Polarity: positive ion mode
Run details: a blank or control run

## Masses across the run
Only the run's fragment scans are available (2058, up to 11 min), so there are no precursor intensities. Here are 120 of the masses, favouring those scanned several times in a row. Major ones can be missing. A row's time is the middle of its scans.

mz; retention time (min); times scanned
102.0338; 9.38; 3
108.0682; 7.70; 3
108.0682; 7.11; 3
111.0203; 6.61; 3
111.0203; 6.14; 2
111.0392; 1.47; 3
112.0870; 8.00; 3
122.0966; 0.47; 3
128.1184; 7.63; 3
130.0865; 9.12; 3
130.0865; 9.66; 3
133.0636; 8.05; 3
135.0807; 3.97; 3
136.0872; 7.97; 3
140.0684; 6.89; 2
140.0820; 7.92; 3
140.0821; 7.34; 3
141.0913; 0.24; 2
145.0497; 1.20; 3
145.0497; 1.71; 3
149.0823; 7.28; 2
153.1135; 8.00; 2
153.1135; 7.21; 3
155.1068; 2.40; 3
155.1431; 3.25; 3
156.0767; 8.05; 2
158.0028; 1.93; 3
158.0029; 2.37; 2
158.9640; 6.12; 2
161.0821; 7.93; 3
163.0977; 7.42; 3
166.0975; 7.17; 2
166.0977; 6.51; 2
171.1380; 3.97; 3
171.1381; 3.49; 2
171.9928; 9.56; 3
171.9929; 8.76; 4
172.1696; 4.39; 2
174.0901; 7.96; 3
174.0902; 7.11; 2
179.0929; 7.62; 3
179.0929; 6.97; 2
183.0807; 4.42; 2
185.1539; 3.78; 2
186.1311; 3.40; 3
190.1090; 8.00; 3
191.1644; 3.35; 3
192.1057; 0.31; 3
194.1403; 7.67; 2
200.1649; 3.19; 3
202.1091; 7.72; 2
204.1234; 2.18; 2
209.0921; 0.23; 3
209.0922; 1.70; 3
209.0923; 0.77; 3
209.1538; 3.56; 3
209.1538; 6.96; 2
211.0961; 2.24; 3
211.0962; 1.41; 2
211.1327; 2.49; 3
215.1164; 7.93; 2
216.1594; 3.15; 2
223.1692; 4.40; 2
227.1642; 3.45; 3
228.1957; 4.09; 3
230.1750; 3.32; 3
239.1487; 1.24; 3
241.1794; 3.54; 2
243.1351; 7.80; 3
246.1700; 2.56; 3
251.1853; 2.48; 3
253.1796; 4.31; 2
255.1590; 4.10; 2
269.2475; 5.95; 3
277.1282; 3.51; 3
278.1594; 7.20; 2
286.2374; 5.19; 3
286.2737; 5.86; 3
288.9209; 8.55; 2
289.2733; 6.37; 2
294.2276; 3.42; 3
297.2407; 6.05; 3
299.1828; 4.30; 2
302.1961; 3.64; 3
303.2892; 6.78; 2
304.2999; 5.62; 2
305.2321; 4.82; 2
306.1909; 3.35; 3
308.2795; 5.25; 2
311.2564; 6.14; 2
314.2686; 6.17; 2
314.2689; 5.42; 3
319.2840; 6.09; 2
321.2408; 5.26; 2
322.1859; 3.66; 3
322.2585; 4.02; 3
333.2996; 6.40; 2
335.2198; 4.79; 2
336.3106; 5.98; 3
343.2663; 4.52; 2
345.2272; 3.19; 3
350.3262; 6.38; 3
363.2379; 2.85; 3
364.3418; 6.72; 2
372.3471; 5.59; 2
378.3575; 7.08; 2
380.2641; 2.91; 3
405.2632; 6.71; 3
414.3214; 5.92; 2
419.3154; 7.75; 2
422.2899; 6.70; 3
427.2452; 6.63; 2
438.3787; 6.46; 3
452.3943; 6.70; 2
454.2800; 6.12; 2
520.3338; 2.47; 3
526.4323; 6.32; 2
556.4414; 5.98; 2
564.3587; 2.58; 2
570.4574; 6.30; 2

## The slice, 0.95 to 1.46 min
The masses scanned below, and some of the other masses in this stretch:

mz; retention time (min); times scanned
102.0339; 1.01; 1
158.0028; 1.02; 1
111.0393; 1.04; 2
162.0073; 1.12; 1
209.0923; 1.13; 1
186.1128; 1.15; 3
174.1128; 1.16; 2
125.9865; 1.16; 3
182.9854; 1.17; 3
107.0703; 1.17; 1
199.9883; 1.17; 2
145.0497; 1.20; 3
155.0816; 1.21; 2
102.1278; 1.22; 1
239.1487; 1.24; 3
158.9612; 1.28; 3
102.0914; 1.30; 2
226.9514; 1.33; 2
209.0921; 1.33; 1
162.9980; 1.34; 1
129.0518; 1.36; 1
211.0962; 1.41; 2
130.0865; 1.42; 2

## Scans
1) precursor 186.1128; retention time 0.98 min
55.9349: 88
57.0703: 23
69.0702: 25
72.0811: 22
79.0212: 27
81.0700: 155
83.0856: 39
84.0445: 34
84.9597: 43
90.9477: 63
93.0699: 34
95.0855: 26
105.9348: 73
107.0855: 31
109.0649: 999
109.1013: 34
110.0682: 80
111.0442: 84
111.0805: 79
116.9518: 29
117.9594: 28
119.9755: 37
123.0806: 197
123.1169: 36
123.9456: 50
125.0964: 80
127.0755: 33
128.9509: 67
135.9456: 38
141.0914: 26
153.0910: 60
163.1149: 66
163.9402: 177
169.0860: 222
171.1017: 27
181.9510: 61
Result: Best ion formula, uncertain: C9H16NO3+. Confidence 0.81.
Fragment ions:
81.0700: C6H9+
109.0649: C7H9O+
111.0442: C6H7O2+
111.0805: C7H11O+
125.0964: C8H13O+
169.0860: C9H13O3+

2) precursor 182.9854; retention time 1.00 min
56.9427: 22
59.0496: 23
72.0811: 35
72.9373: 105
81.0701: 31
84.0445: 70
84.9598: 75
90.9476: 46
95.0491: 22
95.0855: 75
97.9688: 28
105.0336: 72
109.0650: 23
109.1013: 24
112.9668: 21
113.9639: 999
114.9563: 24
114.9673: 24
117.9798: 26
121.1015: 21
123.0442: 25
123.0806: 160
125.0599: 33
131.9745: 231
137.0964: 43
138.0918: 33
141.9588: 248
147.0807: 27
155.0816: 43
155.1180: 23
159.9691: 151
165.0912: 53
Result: Reads as inorganic or metal-containing ion. Confidence 0.80.

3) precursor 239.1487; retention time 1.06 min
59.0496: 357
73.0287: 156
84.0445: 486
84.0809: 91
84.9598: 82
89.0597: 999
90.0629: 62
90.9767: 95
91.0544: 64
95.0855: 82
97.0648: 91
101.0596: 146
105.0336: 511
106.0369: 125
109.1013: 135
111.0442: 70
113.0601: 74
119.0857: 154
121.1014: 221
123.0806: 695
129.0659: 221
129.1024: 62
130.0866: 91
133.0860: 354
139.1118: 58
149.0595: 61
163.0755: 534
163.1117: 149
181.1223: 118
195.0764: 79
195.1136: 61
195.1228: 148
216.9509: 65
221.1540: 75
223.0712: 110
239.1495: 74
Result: Ion C10H23O6+, likely [M+H]+ of C10H22O6; structure open. Confidence 0.75.
Possible structures for C10H22O6 [M+H]+ (probability):
pentaethylene glycol, OCCOCCOCCOCCOCCO, p=31%
not listed, p=69%
Fragment ions:
59.0496: C3H7O+
73.0287: C3H5O2+
89.0597: C4H9O2+
91.0544: C7H7+
95.0855: C7H11+
97.0648: C6H9O+
101.0596: C5H9O2+
105.0336: C7H5O+
109.1013: C8H13+
111.0442: C6H7O2+
113.0601: C6H9O2+
119.0857: C9H11+
121.1014: C9H13+
133.0860: C6H13O3+
139.1118: C9H15O+
195.1228: C8H19O5+
239.1495: C10H23O6+ precursor

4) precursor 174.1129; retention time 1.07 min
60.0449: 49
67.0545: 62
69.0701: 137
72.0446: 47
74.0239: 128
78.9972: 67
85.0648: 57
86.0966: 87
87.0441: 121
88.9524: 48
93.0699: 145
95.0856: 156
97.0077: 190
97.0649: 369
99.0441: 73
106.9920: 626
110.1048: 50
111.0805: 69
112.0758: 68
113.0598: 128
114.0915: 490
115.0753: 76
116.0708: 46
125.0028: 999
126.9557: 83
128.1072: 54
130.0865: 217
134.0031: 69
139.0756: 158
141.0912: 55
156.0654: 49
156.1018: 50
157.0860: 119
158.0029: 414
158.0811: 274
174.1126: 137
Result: Best ion formula, uncertain: C8H16NO3+. Confidence 0.79.
Fragment ions:
60.0449: C2H6NO+
67.0545: C5H7+
69.0701: C5H9+
72.0446: C3H6NO+
74.0239: C2H4NO2+
85.0648: C5H9O+
86.0966: C5H12N+
87.0441: C4H7O2+
93.0699: C7H9+
95.0856: C7H11+
97.0649: C6H9O+
99.0441: C5H7O2+
111.0805: C7H11O+
112.0758: C6H10NO+
113.0598: C6H9O2+
114.0915: C6H12NO+
115.0753: C6H11O2+
116.0708: C5H10NO2+
128.1072: C7H14NO+
130.0865: C6H12NO2+
139.0756: C8H11O2+
156.1018: C8H14NO2+
157.0860: C8H13O3+
158.0811: C7H12NO3+
174.1126: C8H16NO3+ precursor

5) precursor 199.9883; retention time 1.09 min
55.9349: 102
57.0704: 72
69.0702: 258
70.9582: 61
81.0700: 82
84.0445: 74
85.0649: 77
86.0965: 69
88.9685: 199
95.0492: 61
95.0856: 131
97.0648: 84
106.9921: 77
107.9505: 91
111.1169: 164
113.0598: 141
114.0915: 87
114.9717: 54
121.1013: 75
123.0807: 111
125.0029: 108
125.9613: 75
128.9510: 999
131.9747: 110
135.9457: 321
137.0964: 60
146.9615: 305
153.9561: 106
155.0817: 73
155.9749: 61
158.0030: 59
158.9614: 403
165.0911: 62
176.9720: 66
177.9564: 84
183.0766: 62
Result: Reads as inorganic or metal-containing ion. Confidence 0.80.

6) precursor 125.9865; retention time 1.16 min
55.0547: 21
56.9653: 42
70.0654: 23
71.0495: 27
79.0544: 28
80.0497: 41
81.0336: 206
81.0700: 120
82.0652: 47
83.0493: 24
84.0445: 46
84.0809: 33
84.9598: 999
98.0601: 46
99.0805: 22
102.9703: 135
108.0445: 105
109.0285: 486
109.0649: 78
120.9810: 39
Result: Reads as inorganic or metal-containing ion. Confidence 0.80.

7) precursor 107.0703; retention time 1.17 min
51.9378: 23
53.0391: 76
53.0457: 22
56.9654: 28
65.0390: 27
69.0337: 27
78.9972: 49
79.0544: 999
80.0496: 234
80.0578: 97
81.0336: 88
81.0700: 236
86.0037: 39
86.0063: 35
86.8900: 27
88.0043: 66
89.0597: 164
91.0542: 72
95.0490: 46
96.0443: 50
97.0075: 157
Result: Ion C4H11O3+, likely [M+H]+ of C4H10O3; structure open. Much of the strong signal is not assigned to this ion.

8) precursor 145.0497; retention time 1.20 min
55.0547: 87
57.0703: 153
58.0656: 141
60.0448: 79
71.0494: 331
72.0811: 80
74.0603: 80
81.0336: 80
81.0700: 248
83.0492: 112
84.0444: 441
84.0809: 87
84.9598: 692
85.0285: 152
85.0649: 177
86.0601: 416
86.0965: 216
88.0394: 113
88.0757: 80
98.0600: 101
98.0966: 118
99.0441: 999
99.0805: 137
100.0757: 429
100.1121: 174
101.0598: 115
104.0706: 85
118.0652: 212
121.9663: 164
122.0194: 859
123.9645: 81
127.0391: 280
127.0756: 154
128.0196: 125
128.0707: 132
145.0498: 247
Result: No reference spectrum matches. Formula: undetermined. Neutral losses: H2O to 127.0391, CH2O2 to 99.0441, C2H4O2 to 85.0285, C2H2O3 to 71.0494. Fragments with one fitting formula: 127.0391 C6H7O3+, 101.0598 C5H9O2+, 99.0441 C5H7O2+, 88.0394 C3H6NO2+, 85.0649 C5H9O+, 85.0285 C4H5O2+, 84.0444 C4H6NO+, 83.0492 C5H7O+, 81.0336 C5H5O+, 71.0494 C4H7O+, 57.0703 C4H9+, 55.0547 C4H7+.

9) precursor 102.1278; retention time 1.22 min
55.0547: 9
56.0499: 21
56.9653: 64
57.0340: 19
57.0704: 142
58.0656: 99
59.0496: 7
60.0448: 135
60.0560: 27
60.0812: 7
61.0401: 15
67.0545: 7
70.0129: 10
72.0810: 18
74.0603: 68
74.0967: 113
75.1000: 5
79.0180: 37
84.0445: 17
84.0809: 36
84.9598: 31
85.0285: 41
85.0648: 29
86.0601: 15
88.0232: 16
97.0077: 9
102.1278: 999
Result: Likely Triethylamine, CCN(CC)CC (C6H15N, [M+H]+).

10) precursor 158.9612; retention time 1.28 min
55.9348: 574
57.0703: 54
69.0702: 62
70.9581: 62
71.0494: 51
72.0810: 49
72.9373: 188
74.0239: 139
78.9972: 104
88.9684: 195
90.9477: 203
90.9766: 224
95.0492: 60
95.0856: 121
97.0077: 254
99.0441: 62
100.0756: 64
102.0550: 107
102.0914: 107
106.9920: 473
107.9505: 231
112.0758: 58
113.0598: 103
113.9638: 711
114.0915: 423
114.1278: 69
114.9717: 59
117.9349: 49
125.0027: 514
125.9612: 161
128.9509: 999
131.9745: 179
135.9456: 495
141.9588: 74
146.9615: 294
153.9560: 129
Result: Reads as inorganic or metal-containing ion. Confidence 0.80.

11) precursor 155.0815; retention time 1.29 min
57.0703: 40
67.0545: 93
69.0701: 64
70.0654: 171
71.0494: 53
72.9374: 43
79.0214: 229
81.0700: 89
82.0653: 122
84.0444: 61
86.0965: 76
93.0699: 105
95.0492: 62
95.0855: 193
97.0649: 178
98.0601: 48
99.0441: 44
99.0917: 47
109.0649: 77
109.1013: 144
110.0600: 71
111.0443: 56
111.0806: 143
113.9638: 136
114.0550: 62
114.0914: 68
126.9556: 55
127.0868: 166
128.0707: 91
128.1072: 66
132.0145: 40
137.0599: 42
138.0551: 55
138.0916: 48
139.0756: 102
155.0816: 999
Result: Ion C7H11N2O2+, likely [M+H]+ of C7H10N2O2; structure open. Confidence 0.74.
Possible structures for C7H10N2O2 [M+H]+ (probability):
Cyclo-prolylglycine, O=C1NCC(=O)N2CCCC12, p=18%
not listed, p=82%
Fragment ions:
57.0703: C4H9+
67.0545: C5H7+
69.0701: C5H9+
70.0654: C4H8N+
71.0494: C4H7O+
81.0700: C6H9+
82.0653: C5H8N+
84.0444: C4H6NO+
95.0492: C6H7O+
97.0649: C6H9O+
98.0601: C5H8NO+
99.0441: C5H7O2+
99.0917: C5H11N2+
110.0600: C6H8NO+
111.0443: C6H7O2+
114.0550: C5H8NO2+
127.0868: C6H11N2O+
128.0707: C6H10NO2+
138.0551: C7H8NO2+
155.0816: C7H11N2O2+ precursor

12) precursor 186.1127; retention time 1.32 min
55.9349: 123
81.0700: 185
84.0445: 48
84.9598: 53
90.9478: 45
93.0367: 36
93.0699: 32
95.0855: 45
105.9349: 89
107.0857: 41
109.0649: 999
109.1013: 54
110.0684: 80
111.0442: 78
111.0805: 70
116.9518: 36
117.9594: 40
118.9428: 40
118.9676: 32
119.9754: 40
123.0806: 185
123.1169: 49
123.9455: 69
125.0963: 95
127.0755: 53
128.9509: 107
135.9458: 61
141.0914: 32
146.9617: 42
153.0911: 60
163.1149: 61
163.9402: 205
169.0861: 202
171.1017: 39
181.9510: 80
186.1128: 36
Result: Best ion formula, uncertain: C9H16NO3+. Confidence 0.81.
Fragment ions:
81.0700: C6H9+
95.0855: C7H11+
107.0857: C8H11+
109.0649: C7H9O+
109.1013: C8H13+
111.0442: C6H7O2+
111.0805: C7H11O+
125.0963: C8H13O+
127.0755: C7H11O2+
169.0861: C9H13O3+
186.1128: C9H16NO3+ precursor

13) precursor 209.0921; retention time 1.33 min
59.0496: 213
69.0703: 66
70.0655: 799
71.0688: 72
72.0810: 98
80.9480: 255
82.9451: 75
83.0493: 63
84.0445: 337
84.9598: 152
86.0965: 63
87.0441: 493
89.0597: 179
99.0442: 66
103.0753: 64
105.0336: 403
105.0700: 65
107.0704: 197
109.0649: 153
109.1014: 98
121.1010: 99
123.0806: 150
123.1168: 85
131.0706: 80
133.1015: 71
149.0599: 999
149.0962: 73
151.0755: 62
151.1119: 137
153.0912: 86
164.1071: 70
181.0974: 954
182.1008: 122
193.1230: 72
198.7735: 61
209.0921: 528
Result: Best ion formula, uncertain: C10H13N2O3+. Confidence 0.88.
Fragment ions:
59.0496: C3H7O+
69.0703: C5H9+
70.0655: C4H8N+
72.0810: C4H10N+
83.0493: C5H7O+
84.0445: C4H6NO+
87.0441: C4H7O2+
89.0597: C4H9O2+
99.0442: C5H7O2+
105.0336: C7H5O+
105.0700: C8H9+
109.0649: C7H9O+
109.1014: C8H13+
121.1010: C9H13+
131.0706: C6H11O3+
149.0599: C9H9O2+
151.0755: C9H11O2+
153.0912: C9H13O2+
181.0974: C9H13N2O2+
209.0921: C10H13N2O3+ precursor

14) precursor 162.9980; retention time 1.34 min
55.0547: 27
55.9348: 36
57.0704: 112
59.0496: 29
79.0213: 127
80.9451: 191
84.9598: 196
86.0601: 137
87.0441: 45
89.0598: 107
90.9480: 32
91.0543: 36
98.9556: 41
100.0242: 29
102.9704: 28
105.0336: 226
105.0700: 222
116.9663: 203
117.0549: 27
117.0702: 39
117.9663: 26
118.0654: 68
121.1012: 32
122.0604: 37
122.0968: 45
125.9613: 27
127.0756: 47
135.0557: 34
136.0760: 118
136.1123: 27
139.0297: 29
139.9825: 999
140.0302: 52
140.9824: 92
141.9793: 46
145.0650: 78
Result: Reads as inorganic or metal-containing ion. A better scan would help confirm this. Confidence 0.78.

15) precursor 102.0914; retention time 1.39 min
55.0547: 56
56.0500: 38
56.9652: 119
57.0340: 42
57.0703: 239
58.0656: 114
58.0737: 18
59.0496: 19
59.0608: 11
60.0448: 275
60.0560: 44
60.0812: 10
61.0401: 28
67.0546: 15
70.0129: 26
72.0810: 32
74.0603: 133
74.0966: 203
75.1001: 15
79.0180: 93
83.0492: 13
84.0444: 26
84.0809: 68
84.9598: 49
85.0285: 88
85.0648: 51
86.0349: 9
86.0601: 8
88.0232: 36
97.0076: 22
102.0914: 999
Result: The ion is C5H12NO+. Confidence 1.00.
Fragment ions:
55.0547: C4H7+
56.0500: C3H6N+
57.0340: C3H5O+
57.0703: C4H9+
58.0656: C3H8N+
59.0496: C3H7O+
60.0448: C2H6NO+
67.0546: C5H7+
72.0810: C4H10N+
74.0603: C3H8NO+
74.0966: C4H12N+
84.0809: C5H10N+
85.0648: C5H9O+
102.0914: C5H12NO+ precursor

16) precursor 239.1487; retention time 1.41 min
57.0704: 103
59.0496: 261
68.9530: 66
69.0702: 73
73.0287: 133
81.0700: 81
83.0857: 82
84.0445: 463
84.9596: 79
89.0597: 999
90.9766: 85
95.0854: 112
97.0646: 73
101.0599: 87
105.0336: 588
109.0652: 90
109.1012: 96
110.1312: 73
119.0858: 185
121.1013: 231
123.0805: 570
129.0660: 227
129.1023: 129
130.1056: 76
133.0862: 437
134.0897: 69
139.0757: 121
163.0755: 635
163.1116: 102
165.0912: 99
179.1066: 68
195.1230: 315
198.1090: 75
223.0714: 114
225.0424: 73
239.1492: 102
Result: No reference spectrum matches. Formula: undetermined. Fragments with one fitting formula: 133.0862 C6H13O3+, 129.1023 C6H13N2O+, 129.0660 C5H9N2O2+, 109.0652 C7H9O+, 89.0597 C4H9O2+, 84.0445 C4H6NO+, 69.0702 C5H9+, 59.0496 C3H7O+, 57.0704 C4H9+.

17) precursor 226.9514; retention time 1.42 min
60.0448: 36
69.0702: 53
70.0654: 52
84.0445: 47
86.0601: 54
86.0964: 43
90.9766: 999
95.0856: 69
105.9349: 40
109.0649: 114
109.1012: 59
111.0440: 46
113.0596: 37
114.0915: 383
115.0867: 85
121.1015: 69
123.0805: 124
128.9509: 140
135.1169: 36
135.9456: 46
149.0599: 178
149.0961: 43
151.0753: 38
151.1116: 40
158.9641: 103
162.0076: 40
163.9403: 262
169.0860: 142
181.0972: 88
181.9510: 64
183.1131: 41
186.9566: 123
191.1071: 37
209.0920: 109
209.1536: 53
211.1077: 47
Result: Reads as salt cluster ion. A better scan would help confirm this. Confidence 0.95.

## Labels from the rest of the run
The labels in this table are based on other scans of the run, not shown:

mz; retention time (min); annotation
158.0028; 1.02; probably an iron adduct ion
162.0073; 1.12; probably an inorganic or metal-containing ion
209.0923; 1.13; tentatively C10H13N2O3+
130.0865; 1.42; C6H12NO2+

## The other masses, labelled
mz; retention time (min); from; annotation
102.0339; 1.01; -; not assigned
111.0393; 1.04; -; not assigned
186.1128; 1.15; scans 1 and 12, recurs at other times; tentatively C9H16NO3+ (perhaps background, or a peak's tail)
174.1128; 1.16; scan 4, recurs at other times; tentatively C8H16NO3+ (perhaps background, or a peak's tail)
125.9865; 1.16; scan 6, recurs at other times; probably an inorganic or metal-containing ion (perhaps background, or a peak's tail)
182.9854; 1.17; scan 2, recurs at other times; probably an inorganic or metal-containing ion (perhaps background, or a peak's tail)
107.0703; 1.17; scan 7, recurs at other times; probably C4H10O3 [M+H]+ (the spectrum may be mixed) (perhaps background, or a peak's tail)
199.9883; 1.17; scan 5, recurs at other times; probably an inorganic or metal-containing ion (perhaps background, or a peak's tail)
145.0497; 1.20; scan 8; not assigned
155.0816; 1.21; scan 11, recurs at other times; probably C7H10N2O2 [M+H]+ (perhaps background, or a peak's tail)
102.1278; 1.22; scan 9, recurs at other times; likely Triethylamine, C6H15N [M+H]+, usually a lab contaminant (perhaps background, or a peak's tail)
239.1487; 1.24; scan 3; probably C10H22O6 [M+H]+
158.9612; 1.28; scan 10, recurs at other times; probably an inorganic or metal-containing ion (perhaps background, or a peak's tail)
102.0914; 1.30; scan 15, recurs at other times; C5H12NO+ (perhaps background, or a peak's tail)
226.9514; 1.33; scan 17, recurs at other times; probably a salt cluster ion (perhaps background, or a peak's tail)
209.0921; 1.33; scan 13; tentatively C10H13N2O3+
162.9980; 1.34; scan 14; probably an inorganic or metal-containing ion
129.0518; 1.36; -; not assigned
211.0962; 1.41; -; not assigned